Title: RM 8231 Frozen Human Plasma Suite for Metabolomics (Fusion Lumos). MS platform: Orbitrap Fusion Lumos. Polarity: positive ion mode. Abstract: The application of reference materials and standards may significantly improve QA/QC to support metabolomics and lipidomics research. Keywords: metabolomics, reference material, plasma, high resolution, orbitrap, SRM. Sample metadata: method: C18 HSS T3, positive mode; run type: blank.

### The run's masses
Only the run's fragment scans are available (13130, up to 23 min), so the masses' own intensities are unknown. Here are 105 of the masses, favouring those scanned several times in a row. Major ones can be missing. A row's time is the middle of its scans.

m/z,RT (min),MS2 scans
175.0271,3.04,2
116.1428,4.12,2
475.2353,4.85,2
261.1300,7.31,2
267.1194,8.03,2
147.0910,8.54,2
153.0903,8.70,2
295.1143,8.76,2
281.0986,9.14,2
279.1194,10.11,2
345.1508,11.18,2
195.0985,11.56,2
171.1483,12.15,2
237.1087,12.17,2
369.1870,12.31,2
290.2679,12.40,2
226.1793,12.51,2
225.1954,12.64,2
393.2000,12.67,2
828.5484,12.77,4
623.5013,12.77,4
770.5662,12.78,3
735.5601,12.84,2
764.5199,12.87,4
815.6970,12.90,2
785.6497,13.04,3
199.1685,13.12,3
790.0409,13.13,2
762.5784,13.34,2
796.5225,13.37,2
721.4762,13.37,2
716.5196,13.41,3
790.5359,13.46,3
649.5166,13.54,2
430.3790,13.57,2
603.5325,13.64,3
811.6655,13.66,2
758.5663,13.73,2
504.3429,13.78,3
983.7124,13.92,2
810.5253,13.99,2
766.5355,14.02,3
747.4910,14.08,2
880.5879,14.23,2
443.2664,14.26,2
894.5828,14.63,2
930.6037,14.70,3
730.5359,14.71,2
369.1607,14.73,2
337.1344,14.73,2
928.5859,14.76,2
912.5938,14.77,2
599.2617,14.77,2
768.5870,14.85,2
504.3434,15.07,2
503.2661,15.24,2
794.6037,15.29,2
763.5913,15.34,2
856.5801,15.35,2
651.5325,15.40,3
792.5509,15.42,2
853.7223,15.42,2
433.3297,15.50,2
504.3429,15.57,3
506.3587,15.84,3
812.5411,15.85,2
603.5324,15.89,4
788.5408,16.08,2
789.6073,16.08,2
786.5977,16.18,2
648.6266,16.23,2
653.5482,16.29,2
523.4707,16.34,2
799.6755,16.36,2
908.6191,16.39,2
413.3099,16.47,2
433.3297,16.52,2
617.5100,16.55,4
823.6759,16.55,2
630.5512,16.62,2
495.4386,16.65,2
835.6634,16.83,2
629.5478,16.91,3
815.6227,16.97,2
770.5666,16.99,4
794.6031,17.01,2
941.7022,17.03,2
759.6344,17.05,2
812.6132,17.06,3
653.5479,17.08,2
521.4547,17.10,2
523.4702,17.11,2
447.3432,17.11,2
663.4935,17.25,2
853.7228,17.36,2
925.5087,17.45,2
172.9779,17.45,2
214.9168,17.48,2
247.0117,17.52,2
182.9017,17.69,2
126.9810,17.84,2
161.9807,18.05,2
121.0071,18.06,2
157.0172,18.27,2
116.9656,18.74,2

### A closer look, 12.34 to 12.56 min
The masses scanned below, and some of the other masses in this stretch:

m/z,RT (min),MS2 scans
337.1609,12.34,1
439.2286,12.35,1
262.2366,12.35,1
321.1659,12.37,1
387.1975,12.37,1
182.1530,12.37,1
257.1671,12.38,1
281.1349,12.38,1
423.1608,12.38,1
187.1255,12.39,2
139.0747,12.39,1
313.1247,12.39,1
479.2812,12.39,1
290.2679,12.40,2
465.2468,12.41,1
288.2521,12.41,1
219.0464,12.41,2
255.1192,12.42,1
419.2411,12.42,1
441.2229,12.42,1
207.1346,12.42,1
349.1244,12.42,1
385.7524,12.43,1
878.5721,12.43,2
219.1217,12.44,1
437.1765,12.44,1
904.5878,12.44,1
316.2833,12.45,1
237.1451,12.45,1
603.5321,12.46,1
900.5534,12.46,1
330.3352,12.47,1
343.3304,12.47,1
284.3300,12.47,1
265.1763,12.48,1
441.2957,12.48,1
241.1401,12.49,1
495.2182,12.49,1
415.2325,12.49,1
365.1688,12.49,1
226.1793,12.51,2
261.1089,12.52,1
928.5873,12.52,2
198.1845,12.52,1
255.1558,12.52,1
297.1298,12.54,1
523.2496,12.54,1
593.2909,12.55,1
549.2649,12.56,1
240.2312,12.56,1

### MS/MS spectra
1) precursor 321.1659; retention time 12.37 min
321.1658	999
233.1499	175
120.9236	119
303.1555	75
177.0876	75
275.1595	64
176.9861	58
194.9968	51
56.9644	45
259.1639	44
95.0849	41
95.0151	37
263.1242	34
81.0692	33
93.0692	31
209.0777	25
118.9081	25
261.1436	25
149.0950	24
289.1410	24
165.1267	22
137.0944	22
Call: Likely formula C16H26O5 ([M+Na]+, ion C16H26NaO5+).
Peak formulas, by exact mass:
- 81.0692 = C6H9+
- 93.0692 = C7H9+
- 95.0849 = C7H11+
- 137.0944 = C9H13O+
- 149.0950 = C10H13O+
- 165.1267 = C11H17O+
- 177.0876 = C9H14NaO2+
- 209.0777 = C9H14NaO4+
- 233.1499 = C13H22NaO2+ loss of C3H4O3
- 261.1436 = C14H22NaO3+ loss of C2H4O2
- 263.1242 = C13H20NaO4+ loss of C3H6O
- 275.1595 = C15H24NaO3+ loss of CH2O2
- 303.1555 = C16H24NaO4+ loss of H2O
- 321.1658 = precursor

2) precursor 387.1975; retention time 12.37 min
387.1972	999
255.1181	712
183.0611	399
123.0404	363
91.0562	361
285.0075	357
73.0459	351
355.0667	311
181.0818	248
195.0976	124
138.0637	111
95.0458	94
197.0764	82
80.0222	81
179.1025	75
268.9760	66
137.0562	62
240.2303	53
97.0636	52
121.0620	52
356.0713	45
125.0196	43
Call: No confident formula. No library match.

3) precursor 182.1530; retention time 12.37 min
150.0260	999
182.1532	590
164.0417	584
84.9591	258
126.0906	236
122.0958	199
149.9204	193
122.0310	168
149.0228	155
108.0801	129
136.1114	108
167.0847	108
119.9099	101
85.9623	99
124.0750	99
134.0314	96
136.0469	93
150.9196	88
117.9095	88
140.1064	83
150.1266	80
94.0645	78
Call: Ion formula probably C11H20NO+. This spectrum alone may not be enough to confirm it. Some main peaks are unassigned, so the spectrum may be mixed.

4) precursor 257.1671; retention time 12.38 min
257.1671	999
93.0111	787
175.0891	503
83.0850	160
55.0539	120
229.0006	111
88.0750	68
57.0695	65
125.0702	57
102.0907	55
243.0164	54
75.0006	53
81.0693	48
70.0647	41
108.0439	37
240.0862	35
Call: Likely formula C13H24N2OS ([M+H]+, ion C13H25N2OS+).
Peak formulas, by exact mass:
- 55.0539 = C4H7+
- 57.0695 = C4H9+
- 70.0647 = C4H8N+
- 81.0693 = C6H9+
- 83.0850 = C6H11+
- 88.0750 = C4H10NO+
- 102.0907 = C5H12NO+
- 108.0439 = C6H6NO+
- 125.0702 = C6H9N2O+
- 175.0891 = C7H15N2OS+ loss of C6H10
- 257.1671 = precursor

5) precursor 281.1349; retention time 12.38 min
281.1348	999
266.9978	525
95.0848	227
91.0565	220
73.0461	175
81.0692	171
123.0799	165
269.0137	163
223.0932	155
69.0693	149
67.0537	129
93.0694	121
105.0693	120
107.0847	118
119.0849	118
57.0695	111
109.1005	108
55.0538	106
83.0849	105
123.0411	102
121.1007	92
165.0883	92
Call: Ion formula probably C13H22NaO5+. Another ion of the same compound would help confirm this.
Peak formulas, by exact mass:
- 55.0538 = C4H7+
- 57.0695 = C4H9+
- 67.0537 = C5H7+
- 69.0693 = C5H9+
- 81.0692 = C6H9+
- 83.0849 = C6H11+
- 93.0694 = C7H9+
- 95.0848 = C7H11+
- 105.0693 = C8H9+
- 107.0847 = C8H11+
- 109.1005 = C8H13+
- 119.0849 = C9H11+
- 121.1007 = C9H13+
- 123.0411 = C5H8NaO2+
- 123.0799 = C8H11O+
- 165.0883 = C8H14NaO2+
- 223.0932 = C10H16NaO4+ loss of C3H6O
- 281.1348 = precursor

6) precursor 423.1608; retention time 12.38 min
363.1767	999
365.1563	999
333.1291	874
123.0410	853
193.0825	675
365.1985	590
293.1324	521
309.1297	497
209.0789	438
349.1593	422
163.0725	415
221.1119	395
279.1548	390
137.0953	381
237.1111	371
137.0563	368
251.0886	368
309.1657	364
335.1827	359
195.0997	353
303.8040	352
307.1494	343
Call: Ion formula probably C19H28NaO9+.
Peak formulas, by exact mass:
- 123.0410 = C5H8NaO2+
- 137.0563 = C6H10NaO2+
- 137.0953 = C9H13O+
- 163.0725 = C8H12NaO2+
- 193.0825 = C9H14NaO3+
- 195.0997 = C11H15O3+
- 209.0789 = C11H13O4+
- 237.1111 = C13H17O4+
- 251.0886 = C13H15O5+
- 279.1548 = C14H24NaO4+
- 307.1494 = C15H24NaO5+
- 309.1297 = C14H22NaO6+
- 309.1657 = C15H26NaO5+
- 333.1291 = C16H22NaO6+ loss of C3H6O3
- 349.1593 = C17H26NaO6+ loss of C2H2O3
- 365.1563 = C19H25O7+

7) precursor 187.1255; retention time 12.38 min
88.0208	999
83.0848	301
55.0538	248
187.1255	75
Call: [M+H]+ of C9H18N2S, probably 3-cyclohexyl-1,1-dimethylthiourea, CN(C)C(=S)NC1CCCCC1.
Possible structures for C9H18N2S [M+H]+ (probability):
- 3-cyclohexyl-1,1-dimethylthiourea, CN(C)C(=S)NC1CCCCC1 (0.74)
- other (0.26)
Peak formulas, by exact mass:
- 55.0538 = C4H7+
- 83.0848 = C6H11+ (*C1CCCCC1)
- 88.0208 = C3H6NS+ loss of C6H13N
- 187.1255 = precursor

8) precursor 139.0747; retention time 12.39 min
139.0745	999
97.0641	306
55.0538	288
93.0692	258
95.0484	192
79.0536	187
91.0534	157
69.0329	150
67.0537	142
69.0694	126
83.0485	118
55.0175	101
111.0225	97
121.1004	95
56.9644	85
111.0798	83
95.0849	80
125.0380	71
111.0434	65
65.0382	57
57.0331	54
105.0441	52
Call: Likely formula C8H10O2 ([M+H]+, ion C8H11O2+).
Peak formulas, by exact mass:
- 55.0175 = C3H3O+ loss of C5H8O
- 55.0538 = C4H7+ loss of C4H4O2
- 57.0331 = C3H5O+ loss of C5H6O
- 65.0382 = C5H5+ loss of C3H6O2
- 67.0537 = C5H7+ loss of C3H4O2
- 69.0329 = C4H5O+ loss of C4H6O
- 69.0694 = C5H9+ loss of C3H2O2
- 79.0536 = C6H7+ loss of C2H4O2
- 83.0485 = C5H7O+ loss of C3H4O
- 91.0534 = C7H7+ loss of CH4O2
- 93.0692 = C7H9+ loss of CH2O2
- 95.0484 = C6H7O+ loss of C2H4O
- 95.0849 = C7H11+ loss of CO2
- 97.0641 = C6H9O+ loss of C2H2O
- 111.0434 = C6H7O2+ loss of C2H4
- 111.0798 = C7H11O+ loss of CO
- 139.0745 = precursor

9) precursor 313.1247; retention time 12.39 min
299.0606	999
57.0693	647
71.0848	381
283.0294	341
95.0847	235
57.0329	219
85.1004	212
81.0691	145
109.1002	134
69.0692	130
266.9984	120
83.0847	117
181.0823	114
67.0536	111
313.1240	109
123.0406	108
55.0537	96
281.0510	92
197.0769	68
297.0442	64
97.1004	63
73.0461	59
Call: Ion formula probably C13H22NaO7+. Another ion of the same compound would help confirm this.
Peak formulas, by exact mass:
- 55.0537 = C4H7+
- 57.0329 = C3H5O+
- 57.0693 = C4H9+
- 67.0536 = C5H7+
- 69.0692 = C5H9+
- 71.0848 = C5H11+
- 81.0691 = C6H9+
- 83.0847 = C6H11+
- 85.1004 = C6H13+
- 95.0847 = C7H11+
- 97.1004 = C7H13+
- 109.1002 = C8H13+
- 123.0406 = C5H8NaO2+
- 181.0823 = C8H14NaO3+
- 197.0769 = C8H14NaO4+
- 313.1240 = precursor

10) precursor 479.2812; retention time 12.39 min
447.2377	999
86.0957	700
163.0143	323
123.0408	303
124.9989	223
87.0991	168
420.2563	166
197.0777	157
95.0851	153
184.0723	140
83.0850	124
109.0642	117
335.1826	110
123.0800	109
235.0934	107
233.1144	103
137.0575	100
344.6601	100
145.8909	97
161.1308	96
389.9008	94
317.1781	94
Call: Small ions: 161.1308 C12H17+, 123.0800 C8H11O+, 109.0642 C7H9O+, 95.0851 C7H11+, 86.0957 C5H12N+, 83.0850 C6H11+. No confident formula. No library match.

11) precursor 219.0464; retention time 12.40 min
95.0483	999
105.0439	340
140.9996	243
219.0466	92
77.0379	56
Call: Diphenylsulfone, O=S(=O)(c1ccccc1)c1ccccc1; C12H10O2S, [M+H]+. No standard was run. Class: Benzene and substituted derivatives.
Possible structures for C12H10O2S [M+H]+ (probability):
- Diphenylsulfone, O=S(=O)(c1ccccc1)c1ccccc1 (0.91)
- other (0.09)
Peak formulas, by exact mass:
- 77.0379 = C6H5+ phenyl
- 95.0483 = C6H7O+
- 140.9996 = C6H5O2S+ (*S(=O)(=O)c1ccccc1)
- 219.0466 = precursor

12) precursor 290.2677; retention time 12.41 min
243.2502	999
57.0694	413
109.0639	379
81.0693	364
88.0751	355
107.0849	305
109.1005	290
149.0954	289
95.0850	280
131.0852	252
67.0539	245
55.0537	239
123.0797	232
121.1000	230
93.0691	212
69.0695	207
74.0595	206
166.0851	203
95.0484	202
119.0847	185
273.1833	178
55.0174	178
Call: Ion formula probably C16H36NO3+. This scan alone may not settle the call.
Peak formulas, by exact mass:
- 55.0174 = C3H3O+
- 55.0537 = C4H7+
- 57.0694 = C4H9+
- 67.0539 = C5H7+
- 69.0695 = C5H9+
- 74.0595 = C3H8NO+
- 81.0693 = C6H9+
- 88.0751 = C4H10NO+
- 93.0691 = C7H9+
- 95.0484 = C6H7O+
- 95.0850 = C7H11+
- 107.0849 = C8H11+
- 109.0639 = C7H9O+
- 109.1005 = C8H13+
- 119.0847 = C9H11+
- 121.1000 = C9H13+
- 123.0797 = C8H11O+

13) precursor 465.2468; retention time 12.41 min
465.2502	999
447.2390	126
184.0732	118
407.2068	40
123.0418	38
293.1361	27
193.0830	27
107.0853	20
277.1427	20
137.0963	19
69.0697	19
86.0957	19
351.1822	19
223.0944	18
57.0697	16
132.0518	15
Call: Small ions: 107.0853 C8H11+, 86.0957 C5H12N+, 69.0697 C5H9+, 57.0697 C4H9+. No confident formula. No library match.

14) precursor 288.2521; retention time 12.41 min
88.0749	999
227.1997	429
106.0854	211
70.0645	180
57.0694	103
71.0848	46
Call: Level 2: Lauryl diethanolamide | C16H33NO3 | [M+H]+ | CCCCCCCCCCCC(=O)N(CCO)CCO Chain, branch and double-bond positions are not determined.
Peak formulas, by exact mass:
- 57.0694 = C4H9+
- 70.0645 = C4H8N+
- 71.0848 = C5H11+
- 88.0749 = C4H10NO+
- 106.0854 = C4H12NO2+
- 227.1997 = C14H27O2+ loss of C2H7NO

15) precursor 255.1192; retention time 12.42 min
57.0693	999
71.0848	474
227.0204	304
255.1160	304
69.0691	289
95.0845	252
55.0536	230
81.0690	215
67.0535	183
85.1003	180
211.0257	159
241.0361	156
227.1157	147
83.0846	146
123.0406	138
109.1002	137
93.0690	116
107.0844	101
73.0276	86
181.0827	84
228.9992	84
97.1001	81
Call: Small ions: 109.1002 C8H13+, 97.1001 C7H13+, 95.0845 C7H11+, 93.0690 C7H9+, 85.1003 C6H13+, 83.0846 C6H11+, 81.0690 C6H9+, 73.0276 C3H5O2+, 71.0848 C5H11+, 69.0691 C5H9+, 67.0535 C5H7+, 57.0693 C4H9+, 55.0536 C4H7+. No confident formula. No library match.

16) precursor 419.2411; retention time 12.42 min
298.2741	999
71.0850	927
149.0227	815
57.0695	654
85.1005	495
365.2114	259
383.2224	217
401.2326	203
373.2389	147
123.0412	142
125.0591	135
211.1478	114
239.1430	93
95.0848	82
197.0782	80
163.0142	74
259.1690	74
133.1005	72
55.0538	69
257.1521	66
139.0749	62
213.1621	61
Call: Ion formula probably C24H35O6+.
Peak formulas, by exact mass:
- 55.0538 = C4H7+
- 57.0695 = C4H9+
- 71.0850 = C5H11+
- 85.1005 = C6H13+
- 95.0848 = C7H11+
- 125.0591 = C7H9O2+
- 133.1005 = C10H13+
- 139.0749 = C8H11O2+
- 149.0227 = C8H5O3+
- 213.1621 = C16H21+
- 257.1521 = C17H21O2+

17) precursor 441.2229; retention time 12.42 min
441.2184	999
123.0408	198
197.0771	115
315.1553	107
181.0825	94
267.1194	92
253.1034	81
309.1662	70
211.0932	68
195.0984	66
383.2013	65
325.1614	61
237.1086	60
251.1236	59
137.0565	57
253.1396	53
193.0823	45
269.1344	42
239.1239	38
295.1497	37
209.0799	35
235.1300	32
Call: Ranked ion formulas (unconfirmed): C24H34NaO6+, score 0.26. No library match.

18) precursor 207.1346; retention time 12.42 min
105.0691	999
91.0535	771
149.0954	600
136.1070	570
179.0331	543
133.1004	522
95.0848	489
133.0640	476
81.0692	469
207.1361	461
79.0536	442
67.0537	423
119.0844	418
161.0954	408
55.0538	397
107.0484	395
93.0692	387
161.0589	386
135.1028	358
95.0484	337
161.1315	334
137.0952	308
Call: Ion formula C13H19O2+; adduct and structure open.
Peak formulas, by exact mass:
- 55.0538 = C4H7+
- 67.0537 = C5H7+
- 79.0536 = C6H7+
- 81.0692 = C6H9+
- 91.0535 = C7H7+
- 93.0692 = C7H9+
- 95.0484 = C6H7O+
- 95.0848 = C7H11+
- 105.0691 = C8H9+
- 107.0484 = C7H7O+
- 119.0844 = C9H11+ loss of C4H8O2
- 133.0640 = C9H9O+ loss of C4H10O
- 133.1004 = C10H13+ loss of C3H6O2
- 137.0952 = C9H13O+ loss of C4H6O
- 149.0954 = C10H13O+ loss of C3H6O
- 161.0954 = C11H13O+ loss of C2H6O
- 161.1315 = C12H17+ loss of CH2O2
- 207.1361 = precursor

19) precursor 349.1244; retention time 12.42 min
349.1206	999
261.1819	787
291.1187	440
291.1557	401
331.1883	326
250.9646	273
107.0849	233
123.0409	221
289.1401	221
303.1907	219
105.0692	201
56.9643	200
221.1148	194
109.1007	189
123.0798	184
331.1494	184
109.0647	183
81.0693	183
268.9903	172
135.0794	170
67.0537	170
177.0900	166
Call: Ion formula probably C16H22NaO7+.
Peak formulas, by exact mass:
- 67.0537 = C5H7+
- 81.0693 = C6H9+
- 105.0692 = C8H9+
- 107.0849 = C8H11+
- 109.0647 = C7H9O+
- 109.1007 = C8H13+
- 123.0409 = C5H8NaO2+
- 123.0798 = C8H11O+
- 135.0794 = C9H11O+
- 177.0900 = C11H13O2+
- 221.1148 = C13H17O3+
- 291.1187 = C14H20NaO5+ loss of C2H2O2
- 349.1206 = precursor

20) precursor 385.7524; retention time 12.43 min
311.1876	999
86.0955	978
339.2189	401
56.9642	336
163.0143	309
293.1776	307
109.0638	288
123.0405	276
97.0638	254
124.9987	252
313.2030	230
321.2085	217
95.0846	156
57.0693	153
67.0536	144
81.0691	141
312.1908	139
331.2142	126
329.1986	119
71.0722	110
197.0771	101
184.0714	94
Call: Small ions: 109.0638 C7H9O+, 97.0638 C6H9O+, 95.0846 C7H11+, 86.0955 C5H12N+, 81.0691 C6H9+, 67.0536 C5H7+, 57.0693 C4H9+. No confident formula. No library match.

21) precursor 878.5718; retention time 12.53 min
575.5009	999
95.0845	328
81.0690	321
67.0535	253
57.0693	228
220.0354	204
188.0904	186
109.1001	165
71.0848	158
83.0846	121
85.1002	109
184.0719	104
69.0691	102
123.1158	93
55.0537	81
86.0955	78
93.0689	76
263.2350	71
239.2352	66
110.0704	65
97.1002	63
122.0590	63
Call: Tentatively CCCCCC=CCC=CCCCCCCCC(=O)OC(COC(=O)CCCCCCCCCCCCCCC)COP(=O)(O)OCCNCC1(O)OCC(O)C(O)C1O or a related isomer (C45H84NO13P, [M+H]+). Class: Glycerophospholipids. This scan alone may not settle the call.
Peak formulas, by exact mass:
- 55.0537 = C4H7+
- 57.0693 = C4H9+
- 67.0535 = C5H7+
- 69.0691 = C5H9+
- 71.0848 = C5H11+
- 81.0690 = C6H9+
- 83.0846 = C6H11+
- 85.1002 = C6H13+
- 86.0955 = C5H12N+
- 93.0689 = C7H9+
- 95.0845 = C7H11+
- 97.1002 = C7H13+
- 109.1001 = C8H13+
- 122.0590 = C7H8NO+
- 123.1158 = C9H15+
- 184.0719 = C5H15NO4P+
- 188.0904 = C8H14NO4+
- 220.0354 = C7H11NO5P+
- 239.2352 = C16H31O+
- 263.2350 = C18H31O+
- 575.5009 = C37H67O4+

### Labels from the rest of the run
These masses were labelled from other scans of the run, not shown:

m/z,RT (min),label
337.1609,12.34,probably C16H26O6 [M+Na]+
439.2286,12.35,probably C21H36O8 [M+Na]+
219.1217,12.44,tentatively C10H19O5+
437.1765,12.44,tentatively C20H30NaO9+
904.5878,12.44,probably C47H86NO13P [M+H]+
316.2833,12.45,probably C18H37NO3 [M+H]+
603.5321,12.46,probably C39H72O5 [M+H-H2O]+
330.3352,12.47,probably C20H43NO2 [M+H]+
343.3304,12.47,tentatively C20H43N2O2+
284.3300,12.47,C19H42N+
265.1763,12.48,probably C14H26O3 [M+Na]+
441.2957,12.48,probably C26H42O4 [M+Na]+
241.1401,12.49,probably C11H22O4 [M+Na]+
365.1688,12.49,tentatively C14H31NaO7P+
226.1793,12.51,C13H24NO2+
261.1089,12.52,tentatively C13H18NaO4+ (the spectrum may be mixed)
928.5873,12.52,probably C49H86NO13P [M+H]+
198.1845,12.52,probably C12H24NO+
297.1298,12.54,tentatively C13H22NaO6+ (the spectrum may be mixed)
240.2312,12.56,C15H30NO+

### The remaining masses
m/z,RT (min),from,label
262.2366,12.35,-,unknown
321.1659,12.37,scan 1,probably C16H26O5 [M+Na]+
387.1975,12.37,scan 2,unknown
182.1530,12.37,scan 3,tentatively C11H20NO+ (the spectrum may be mixed)
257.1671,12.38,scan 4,probably C13H24N2OS [M+H]+
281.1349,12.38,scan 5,tentatively C13H22NaO5+
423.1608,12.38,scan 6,tentatively C19H28NaO9+
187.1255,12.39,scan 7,"likely 3-cyclohexyl-1,1-dimethylthiourea, C9H18N2S [M+H]+"
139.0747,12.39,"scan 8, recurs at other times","probably C8H10O2 [M+H]+ (perhaps background, or a peak's tail)"
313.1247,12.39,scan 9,tentatively C13H22NaO7+
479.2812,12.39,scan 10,unknown
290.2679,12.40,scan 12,tentatively C16H36NO3+
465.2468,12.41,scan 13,unknown
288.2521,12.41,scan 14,"putatively Lauryl diethanolamide or an isomer, C16H33NO3 [M+H]+, usually a lab contaminant"
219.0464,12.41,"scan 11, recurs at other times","Diphenylsulfone, C12H10O2S [M+H]+, usually a lab contaminant (perhaps background, or a peak's tail)"
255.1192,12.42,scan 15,unknown
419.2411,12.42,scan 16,tentatively C24H35O6+
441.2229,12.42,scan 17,unknown
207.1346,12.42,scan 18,C13H19O2+
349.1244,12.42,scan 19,tentatively C16H22NaO7+
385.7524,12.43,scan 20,unknown
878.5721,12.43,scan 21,"tentatively CCCCCC=CCC=CCCCCCCCC(=O)OC(COC(=O)CCCCCCCCCCCCCCC)COP(=O)(O)OCCNCC1(O)OCC(O)C(O)C1O or an isomer, C45H84NO13P [M+H]+"
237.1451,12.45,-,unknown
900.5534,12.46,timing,probably [M+Na]+ of the molecule that gives 878.5721 (C45H84NO13P)
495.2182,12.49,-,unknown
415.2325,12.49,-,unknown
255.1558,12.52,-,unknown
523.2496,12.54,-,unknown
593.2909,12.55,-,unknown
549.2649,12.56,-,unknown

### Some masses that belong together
- At 12.43 min, 2 masses probably come from one molecule, tentatively CCCCCC=CCC=CCCCCCCCC(=O)OC(COC(=O)CCCCCCCCCCCCCCC)COP(=O)(O)OCCNCC1(O)OCC(O)C(O)C1O or an isomer (C45H84NO13P): 878.5721 [M+H]+ and 900.5534 [M+Na]+.